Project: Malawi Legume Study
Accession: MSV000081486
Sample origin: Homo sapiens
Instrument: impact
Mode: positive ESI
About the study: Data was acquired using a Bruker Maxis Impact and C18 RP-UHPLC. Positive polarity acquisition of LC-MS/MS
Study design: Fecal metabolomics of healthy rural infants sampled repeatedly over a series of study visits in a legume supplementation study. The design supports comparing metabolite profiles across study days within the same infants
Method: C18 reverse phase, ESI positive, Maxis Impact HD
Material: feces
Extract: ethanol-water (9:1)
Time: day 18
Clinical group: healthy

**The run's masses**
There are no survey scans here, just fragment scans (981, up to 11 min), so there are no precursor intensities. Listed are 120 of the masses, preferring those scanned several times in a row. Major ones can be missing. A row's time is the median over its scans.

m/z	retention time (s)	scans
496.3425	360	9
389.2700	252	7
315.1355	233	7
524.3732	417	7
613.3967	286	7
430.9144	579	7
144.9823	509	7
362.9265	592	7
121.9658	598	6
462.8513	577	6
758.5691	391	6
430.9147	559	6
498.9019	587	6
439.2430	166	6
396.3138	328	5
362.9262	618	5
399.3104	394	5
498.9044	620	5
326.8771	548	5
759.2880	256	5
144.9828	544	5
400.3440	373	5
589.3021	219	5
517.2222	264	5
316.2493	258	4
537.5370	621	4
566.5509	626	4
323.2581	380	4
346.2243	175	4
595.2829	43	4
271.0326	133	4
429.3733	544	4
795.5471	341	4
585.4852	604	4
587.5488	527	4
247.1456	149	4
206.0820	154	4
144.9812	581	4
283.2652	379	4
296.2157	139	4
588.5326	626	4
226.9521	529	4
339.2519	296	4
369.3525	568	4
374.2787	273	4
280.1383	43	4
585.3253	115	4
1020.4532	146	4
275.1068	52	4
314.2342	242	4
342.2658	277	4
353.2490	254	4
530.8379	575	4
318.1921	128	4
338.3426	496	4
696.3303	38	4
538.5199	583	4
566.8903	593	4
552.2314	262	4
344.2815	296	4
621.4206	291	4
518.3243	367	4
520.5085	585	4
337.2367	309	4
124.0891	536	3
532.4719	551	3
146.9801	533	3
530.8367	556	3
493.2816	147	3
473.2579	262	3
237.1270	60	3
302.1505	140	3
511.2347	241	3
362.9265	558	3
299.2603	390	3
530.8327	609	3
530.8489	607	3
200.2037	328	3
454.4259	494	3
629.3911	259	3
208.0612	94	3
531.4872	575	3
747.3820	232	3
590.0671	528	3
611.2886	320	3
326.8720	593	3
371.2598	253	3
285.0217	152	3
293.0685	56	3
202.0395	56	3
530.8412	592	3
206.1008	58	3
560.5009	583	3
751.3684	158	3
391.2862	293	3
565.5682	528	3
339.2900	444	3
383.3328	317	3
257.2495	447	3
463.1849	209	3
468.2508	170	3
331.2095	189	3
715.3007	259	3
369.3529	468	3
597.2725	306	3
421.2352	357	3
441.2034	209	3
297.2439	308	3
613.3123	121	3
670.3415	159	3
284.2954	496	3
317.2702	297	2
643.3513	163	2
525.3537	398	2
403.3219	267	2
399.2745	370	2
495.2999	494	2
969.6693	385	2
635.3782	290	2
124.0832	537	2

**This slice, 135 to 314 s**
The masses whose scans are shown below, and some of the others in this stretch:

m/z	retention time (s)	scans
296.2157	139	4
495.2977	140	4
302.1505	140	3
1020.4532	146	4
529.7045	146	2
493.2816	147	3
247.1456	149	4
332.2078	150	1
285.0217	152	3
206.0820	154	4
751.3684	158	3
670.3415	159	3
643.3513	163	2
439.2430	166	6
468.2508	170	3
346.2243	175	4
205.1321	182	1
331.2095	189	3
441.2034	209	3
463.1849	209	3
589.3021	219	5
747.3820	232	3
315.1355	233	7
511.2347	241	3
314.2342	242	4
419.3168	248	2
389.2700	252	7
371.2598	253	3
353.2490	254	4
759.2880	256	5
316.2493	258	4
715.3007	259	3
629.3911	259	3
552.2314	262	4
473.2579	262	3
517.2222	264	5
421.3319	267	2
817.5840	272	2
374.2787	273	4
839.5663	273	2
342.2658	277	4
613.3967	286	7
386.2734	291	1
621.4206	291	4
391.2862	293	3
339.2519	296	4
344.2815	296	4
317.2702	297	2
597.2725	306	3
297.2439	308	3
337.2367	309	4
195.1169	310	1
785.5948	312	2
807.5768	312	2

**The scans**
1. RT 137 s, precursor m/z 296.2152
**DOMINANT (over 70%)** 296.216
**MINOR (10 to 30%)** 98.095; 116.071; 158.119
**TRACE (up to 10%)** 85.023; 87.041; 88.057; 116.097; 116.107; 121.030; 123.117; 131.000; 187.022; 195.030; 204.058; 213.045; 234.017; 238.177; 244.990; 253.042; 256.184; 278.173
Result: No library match. No confident formula. Fragments with one fitting formula: 123.117 C9H15+, 98.095 C6H12N+.

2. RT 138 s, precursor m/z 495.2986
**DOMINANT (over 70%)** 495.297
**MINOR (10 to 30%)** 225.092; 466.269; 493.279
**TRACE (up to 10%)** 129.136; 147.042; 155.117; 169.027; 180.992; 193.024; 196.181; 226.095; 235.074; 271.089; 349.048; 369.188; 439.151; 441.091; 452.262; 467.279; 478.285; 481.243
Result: Composition C28H39N4O4+; not identified further. A better scan would help confirm this.

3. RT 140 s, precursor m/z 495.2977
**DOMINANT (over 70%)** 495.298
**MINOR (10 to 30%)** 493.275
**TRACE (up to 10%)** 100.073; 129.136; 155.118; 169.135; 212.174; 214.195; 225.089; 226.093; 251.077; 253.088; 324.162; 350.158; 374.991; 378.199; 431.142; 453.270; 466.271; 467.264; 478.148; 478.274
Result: Composition C28H39N4O4+; not identified further. A better scan would help confirm this.

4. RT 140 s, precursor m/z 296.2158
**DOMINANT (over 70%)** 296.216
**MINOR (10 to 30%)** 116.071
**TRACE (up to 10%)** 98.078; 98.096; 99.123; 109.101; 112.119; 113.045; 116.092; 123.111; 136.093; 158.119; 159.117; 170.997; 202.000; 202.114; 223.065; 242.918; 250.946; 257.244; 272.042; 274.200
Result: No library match. No confident formula. Fragments with one fitting formula: 109.101 C8H13+, 98.096 C6H12N+.

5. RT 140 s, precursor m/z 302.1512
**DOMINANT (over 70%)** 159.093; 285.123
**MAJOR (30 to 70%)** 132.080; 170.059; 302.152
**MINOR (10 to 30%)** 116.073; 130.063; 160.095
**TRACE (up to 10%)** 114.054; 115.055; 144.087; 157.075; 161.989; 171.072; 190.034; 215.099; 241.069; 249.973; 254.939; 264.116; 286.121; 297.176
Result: Likely trp-pro, NC(Cc1c[nH]c2ccccc12)C(=O)N1CCCC1C(=O)O or a close isomer (C16H19N3O3, [M+H]+).
Peak assignments:
- m/z 114.054 C5H8NO2+
- m/z 115.055 C9H7+
- m/z 132.080 C9H10N+
- m/z 157.075 C10H9N2+
- m/z 159.093 C10H11N2+
- m/z 170.059 C11H8NO+
- m/z 285.123 C16H17N2O3+
- m/z 302.152 C16H20N3O3+ precursor

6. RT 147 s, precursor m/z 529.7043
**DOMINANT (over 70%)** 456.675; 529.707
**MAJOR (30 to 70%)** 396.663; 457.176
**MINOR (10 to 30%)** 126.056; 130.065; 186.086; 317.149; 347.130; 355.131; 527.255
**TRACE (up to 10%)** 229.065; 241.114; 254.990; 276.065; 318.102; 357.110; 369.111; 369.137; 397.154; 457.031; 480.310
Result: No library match. No confident formula. Fragments with one fitting formula: 130.065 C9H8N+, 126.056 C6H8NO2+.

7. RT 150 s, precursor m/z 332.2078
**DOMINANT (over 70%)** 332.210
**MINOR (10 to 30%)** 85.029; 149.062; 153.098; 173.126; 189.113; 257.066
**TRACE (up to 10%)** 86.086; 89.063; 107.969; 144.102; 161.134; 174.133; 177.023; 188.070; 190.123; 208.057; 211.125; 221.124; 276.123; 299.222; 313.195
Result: acylcarnitine; CAR 9:1;O2; C16H29NO6; [M+H]+.
Peak assignments:
- m/z 85.029 C4H5O2+
- m/z 144.102 C7H14NO2+
- m/z 161.134 C12H17+
- m/z 189.113 C9H17O4+
- m/z 332.210 C16H30NO6+ precursor

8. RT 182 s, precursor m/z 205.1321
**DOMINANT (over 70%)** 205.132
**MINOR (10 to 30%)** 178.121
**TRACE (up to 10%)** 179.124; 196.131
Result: Composition C10H18N2NaO+; not identified further.
Peak assignments:
- m/z 178.121 C9H17NNaO+
- m/z 205.132 C10H18N2NaO+ precursor

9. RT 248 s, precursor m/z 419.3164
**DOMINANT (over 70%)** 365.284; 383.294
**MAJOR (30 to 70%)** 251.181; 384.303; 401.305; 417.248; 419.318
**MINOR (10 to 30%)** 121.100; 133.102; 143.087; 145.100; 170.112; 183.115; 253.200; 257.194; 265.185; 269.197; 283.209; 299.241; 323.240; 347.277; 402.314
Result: Composition C26H43O4+; not identified further.
Peak assignments:
- m/z 121.100 C9H13+
- m/z 133.102 C10H13+
- m/z 145.100 C11H13+
- m/z 183.115 C14H15+
- m/z 365.284 C26H37O+
- m/z 383.294 C26H39O2+
- m/z 401.305 C26H41O3+
- m/z 419.318 C26H43O4+ precursor

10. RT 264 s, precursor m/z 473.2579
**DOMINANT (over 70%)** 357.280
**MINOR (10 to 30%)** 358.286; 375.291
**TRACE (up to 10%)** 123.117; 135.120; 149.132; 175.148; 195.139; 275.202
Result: Level 3: C24H40O7S | [M+H]+ | Ursodeoxycholic acid 3-sulfate or isomer | CC(CCC(=O)O)C1CCC2C3C(O)CC4CC(OS(=O)(=O)O)CCC4(C)C3CCC12C.
Peak assignments:
- m/z 149.132 C11H17+
- m/z 175.148 C13H19+
- m/z 195.139 C12H19O2+
- m/z 357.280 C21H41O2S+

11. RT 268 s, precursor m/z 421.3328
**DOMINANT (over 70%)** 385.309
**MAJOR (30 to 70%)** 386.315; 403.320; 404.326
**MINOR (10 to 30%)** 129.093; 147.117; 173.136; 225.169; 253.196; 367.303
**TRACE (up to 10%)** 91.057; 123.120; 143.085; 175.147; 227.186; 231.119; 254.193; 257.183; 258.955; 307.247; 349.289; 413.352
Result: Composition C26H45O4+; not identified further.
Possible structures for C26H44O4 [M+H]+ (probability):
- 0.26 Obeticholic acid, CCC1C(O)C2C3CCC(C(C)CCC(=O)O)C3(C)CCC2C2(C)CCC(O)CC12
- 0.11 COC(=O)CCC(C)C1CCC2C3C(CCC12C)C1(C)CCC(O)CC1CC3(C)O
- 0.09 CC(CCCC(C)(C)O)C1CCC2C(=CC=C3CC(O)C(O)C(O)C3)CCCC21C
- 0.06 CCC1(O)CC2CC(O)CCC2(C)C2CCC3(C)C(C(C)CCC(=O)O)CCC3C21
- 0.48 other
Peak assignments:
- m/z 143.085 C11H11+
- m/z 147.117 C11H15+
- m/z 175.147 C13H19+
- m/z 349.289 C26H37+
- m/z 385.309 C26H41O2+
- m/z 403.320 C26H43O3+

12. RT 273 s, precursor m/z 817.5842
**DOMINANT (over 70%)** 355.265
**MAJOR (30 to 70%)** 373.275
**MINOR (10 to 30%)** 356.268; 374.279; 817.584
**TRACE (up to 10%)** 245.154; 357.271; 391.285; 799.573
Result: Composition C48H81O10+; not identified further.
Peak assignments:
- m/z 245.154 C16H21O2+
- m/z 355.265 C24H35O2+
- m/z 373.275 C24H37O3+
- m/z 391.285 C24H39O4+
- m/z 799.573 C48H79O9+
- m/z 817.584 C48H81O10+ precursor

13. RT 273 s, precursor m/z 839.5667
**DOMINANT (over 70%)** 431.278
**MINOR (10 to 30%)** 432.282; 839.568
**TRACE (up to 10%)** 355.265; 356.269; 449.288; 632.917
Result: Composition C48H80NaO10+; not identified further.
Peak assignments:
- m/z 355.265 C24H35O2+
- m/z 839.568 C48H80NaO10+ precursor

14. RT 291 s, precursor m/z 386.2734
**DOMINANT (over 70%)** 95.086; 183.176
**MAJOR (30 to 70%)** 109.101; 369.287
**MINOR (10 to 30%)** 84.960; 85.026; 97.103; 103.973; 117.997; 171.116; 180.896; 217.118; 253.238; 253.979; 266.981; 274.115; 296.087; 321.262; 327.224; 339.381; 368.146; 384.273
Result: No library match. Ranked ion formulas (unconfirmed): C21H40NO3S+, score 0.35. Fragments with one fitting formula: 109.101 C8H13+, 95.086 C7H11+.

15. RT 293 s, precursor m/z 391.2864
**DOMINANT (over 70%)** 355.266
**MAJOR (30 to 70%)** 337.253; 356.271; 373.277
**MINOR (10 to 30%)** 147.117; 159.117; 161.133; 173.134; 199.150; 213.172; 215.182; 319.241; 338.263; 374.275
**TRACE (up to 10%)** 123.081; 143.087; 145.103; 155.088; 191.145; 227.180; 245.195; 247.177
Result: Tentative: 3a,7k-chenodeoxy-cholic-acid (C24H38O4, [M+H]+), CC(CCC(=O)O)C1CCC2C3C(=O)CC4CC(O)CCC4(C)C3CCC12C, or a close isomer.
Peak assignments:
- m/z 159.117 C12H15+
- m/z 173.134 C13H17+
- m/z 199.150 C15H19+
- m/z 227.180 C17H23+
- m/z 319.241 C24H31+
- m/z 337.253 C24H33O+
- m/z 355.266 C24H35O2+
- m/z 373.277 C24H37O3+

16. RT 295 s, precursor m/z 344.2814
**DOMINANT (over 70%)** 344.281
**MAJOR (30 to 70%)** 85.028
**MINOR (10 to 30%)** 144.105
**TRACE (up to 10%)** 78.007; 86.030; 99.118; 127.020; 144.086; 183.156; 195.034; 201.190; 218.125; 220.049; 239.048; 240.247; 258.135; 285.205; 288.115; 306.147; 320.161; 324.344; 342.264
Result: Composition C19H38NO4+; not identified further.
Peak assignments:
- m/z 85.028 C4H5O2+
- m/z 99.118 C7H15+
- m/z 285.205 C16H29O4+
- m/z 344.281 C19H38NO4+ precursor

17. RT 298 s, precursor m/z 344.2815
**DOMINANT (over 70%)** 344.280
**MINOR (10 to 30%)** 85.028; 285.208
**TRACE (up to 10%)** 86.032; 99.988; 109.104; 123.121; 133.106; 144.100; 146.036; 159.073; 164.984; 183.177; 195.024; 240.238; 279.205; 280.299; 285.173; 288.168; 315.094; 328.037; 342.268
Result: Composition C19H38NO4+; not identified further.
Peak assignments:
- m/z 85.028 C4H5O2+
- m/z 285.208 C16H29O4+
- m/z 344.280 C19H38NO4+ precursor

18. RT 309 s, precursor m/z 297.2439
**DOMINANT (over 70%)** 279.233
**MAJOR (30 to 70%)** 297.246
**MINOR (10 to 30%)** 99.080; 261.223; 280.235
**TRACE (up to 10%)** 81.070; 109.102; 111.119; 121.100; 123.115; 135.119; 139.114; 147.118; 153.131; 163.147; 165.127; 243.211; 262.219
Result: Level 3: C18H32O3 | [M+H]+ | FA 18:2;O or isomer.
Peak assignments:
- m/z 81.070 C6H9+
- m/z 99.080 C6H11O+
- m/z 109.102 C8H13+
- m/z 121.100 C9H13+
- m/z 147.118 C11H15+
- m/z 165.127 C11H17O+
- m/z 243.211 C18H27+
- m/z 261.223 C18H29O+
- m/z 279.233 C18H31O2+

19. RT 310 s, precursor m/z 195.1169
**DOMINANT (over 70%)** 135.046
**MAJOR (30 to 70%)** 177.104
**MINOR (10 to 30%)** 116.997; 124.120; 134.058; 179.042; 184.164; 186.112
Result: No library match. Ranked ion formulas (unconfirmed): C7H19N2O2S+, score 0.27.

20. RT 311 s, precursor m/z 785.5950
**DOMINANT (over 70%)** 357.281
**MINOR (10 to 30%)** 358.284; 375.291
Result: Composition C48H81O8+; not identified further.
Peak assignments:
- m/z 357.281 C24H37O2+
- m/z 375.291 C24H39O3+

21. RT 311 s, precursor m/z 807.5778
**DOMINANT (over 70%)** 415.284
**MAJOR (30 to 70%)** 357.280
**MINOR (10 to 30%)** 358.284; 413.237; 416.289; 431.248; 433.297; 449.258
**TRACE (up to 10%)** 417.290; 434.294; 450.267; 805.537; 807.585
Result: Composition C48H80NaO8+; not identified further. Class: Steroids and steroid derivatives.
Peak assignments:
- m/z 357.280 C24H37O2+
- m/z 433.297 C26H41O5+

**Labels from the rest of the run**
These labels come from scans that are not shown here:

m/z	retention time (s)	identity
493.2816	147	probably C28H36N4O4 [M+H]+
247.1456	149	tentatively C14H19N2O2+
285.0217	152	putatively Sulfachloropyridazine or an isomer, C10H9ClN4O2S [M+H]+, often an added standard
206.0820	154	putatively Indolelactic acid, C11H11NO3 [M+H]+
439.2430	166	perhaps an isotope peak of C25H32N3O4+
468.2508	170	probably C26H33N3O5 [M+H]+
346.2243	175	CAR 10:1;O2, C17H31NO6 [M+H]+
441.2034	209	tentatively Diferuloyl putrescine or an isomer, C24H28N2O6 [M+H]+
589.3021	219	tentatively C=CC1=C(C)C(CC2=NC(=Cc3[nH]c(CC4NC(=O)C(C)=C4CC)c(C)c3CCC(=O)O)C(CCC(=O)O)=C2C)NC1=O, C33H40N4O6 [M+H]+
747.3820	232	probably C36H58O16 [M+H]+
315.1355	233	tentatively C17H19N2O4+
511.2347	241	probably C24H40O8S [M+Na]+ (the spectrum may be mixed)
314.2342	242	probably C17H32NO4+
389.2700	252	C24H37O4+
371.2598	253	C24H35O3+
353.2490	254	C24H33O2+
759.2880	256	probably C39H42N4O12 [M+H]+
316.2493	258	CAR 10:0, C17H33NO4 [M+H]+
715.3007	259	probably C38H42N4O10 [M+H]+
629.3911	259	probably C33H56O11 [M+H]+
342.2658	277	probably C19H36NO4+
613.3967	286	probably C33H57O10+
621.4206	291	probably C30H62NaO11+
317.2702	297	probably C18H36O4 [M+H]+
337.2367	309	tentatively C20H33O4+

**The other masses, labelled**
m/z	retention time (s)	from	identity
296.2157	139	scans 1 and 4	unknown
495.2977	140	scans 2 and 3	probably C28H39N4O4+
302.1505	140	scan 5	likely trp-pro or an isomer, C16H19N3O3 [M+H]+
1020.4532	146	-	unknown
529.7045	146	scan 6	unknown
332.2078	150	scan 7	CAR 9:1;O2, C16H29NO6 [M+H]+
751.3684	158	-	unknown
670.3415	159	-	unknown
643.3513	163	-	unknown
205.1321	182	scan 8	C10H18N2NaO+
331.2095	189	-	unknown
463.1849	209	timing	probably [M+Na]+ of the molecule that gives 441.2034 (tentatively Diferuloyl putrescine or an isomer)
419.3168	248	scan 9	C26H43O4+
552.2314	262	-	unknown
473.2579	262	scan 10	tentatively Ursodeoxycholic acid 3-sulfate or an isomer, C24H40O7S [M+H]+
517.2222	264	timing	probably [M+2Na-H]+ of the molecule that gives 473.2579 (tentatively Ursodeoxycholic acid 3-sulfate or an isomer)
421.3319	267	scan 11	C26H45O4+
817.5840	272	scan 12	C48H81O10+
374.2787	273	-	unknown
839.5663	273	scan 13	C48H80NaO10+
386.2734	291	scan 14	unknown
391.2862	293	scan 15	tentatively 3a,7k-chenodeoxy-cholic-acid or an isomer, C24H38O4 [M+H]+
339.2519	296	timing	probably [M+Na]+ of the molecule that gives 317.2702 (C18H36O4)
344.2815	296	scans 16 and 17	C19H38NO4+
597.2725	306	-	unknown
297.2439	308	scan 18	tentatively FA 18:2;O or an isomer, C18H32O3 [M+H]+
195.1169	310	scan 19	unknown
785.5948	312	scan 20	C48H81O8+
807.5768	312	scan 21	C48H80NaO8+

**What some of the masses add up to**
- At 209 s, 2 masses probably come from one molecule, tentatively Diferuloyl putrescine or an isomer (C24H28N2O6): 441.2034 [M+H]+ and 463.1849 [M+Na]+.
- At 262 s, 2 masses probably come from one molecule, tentatively Ursodeoxycholic acid 3-sulfate or an isomer (C24H40O7S): 473.2579 [M+H]+ and 517.2222 [M+2Na-H]+.
- At 297 s, 2 masses probably come from one molecule, C18H36O4: 317.2702 [M+H]+ and 339.2519 [M+Na]+.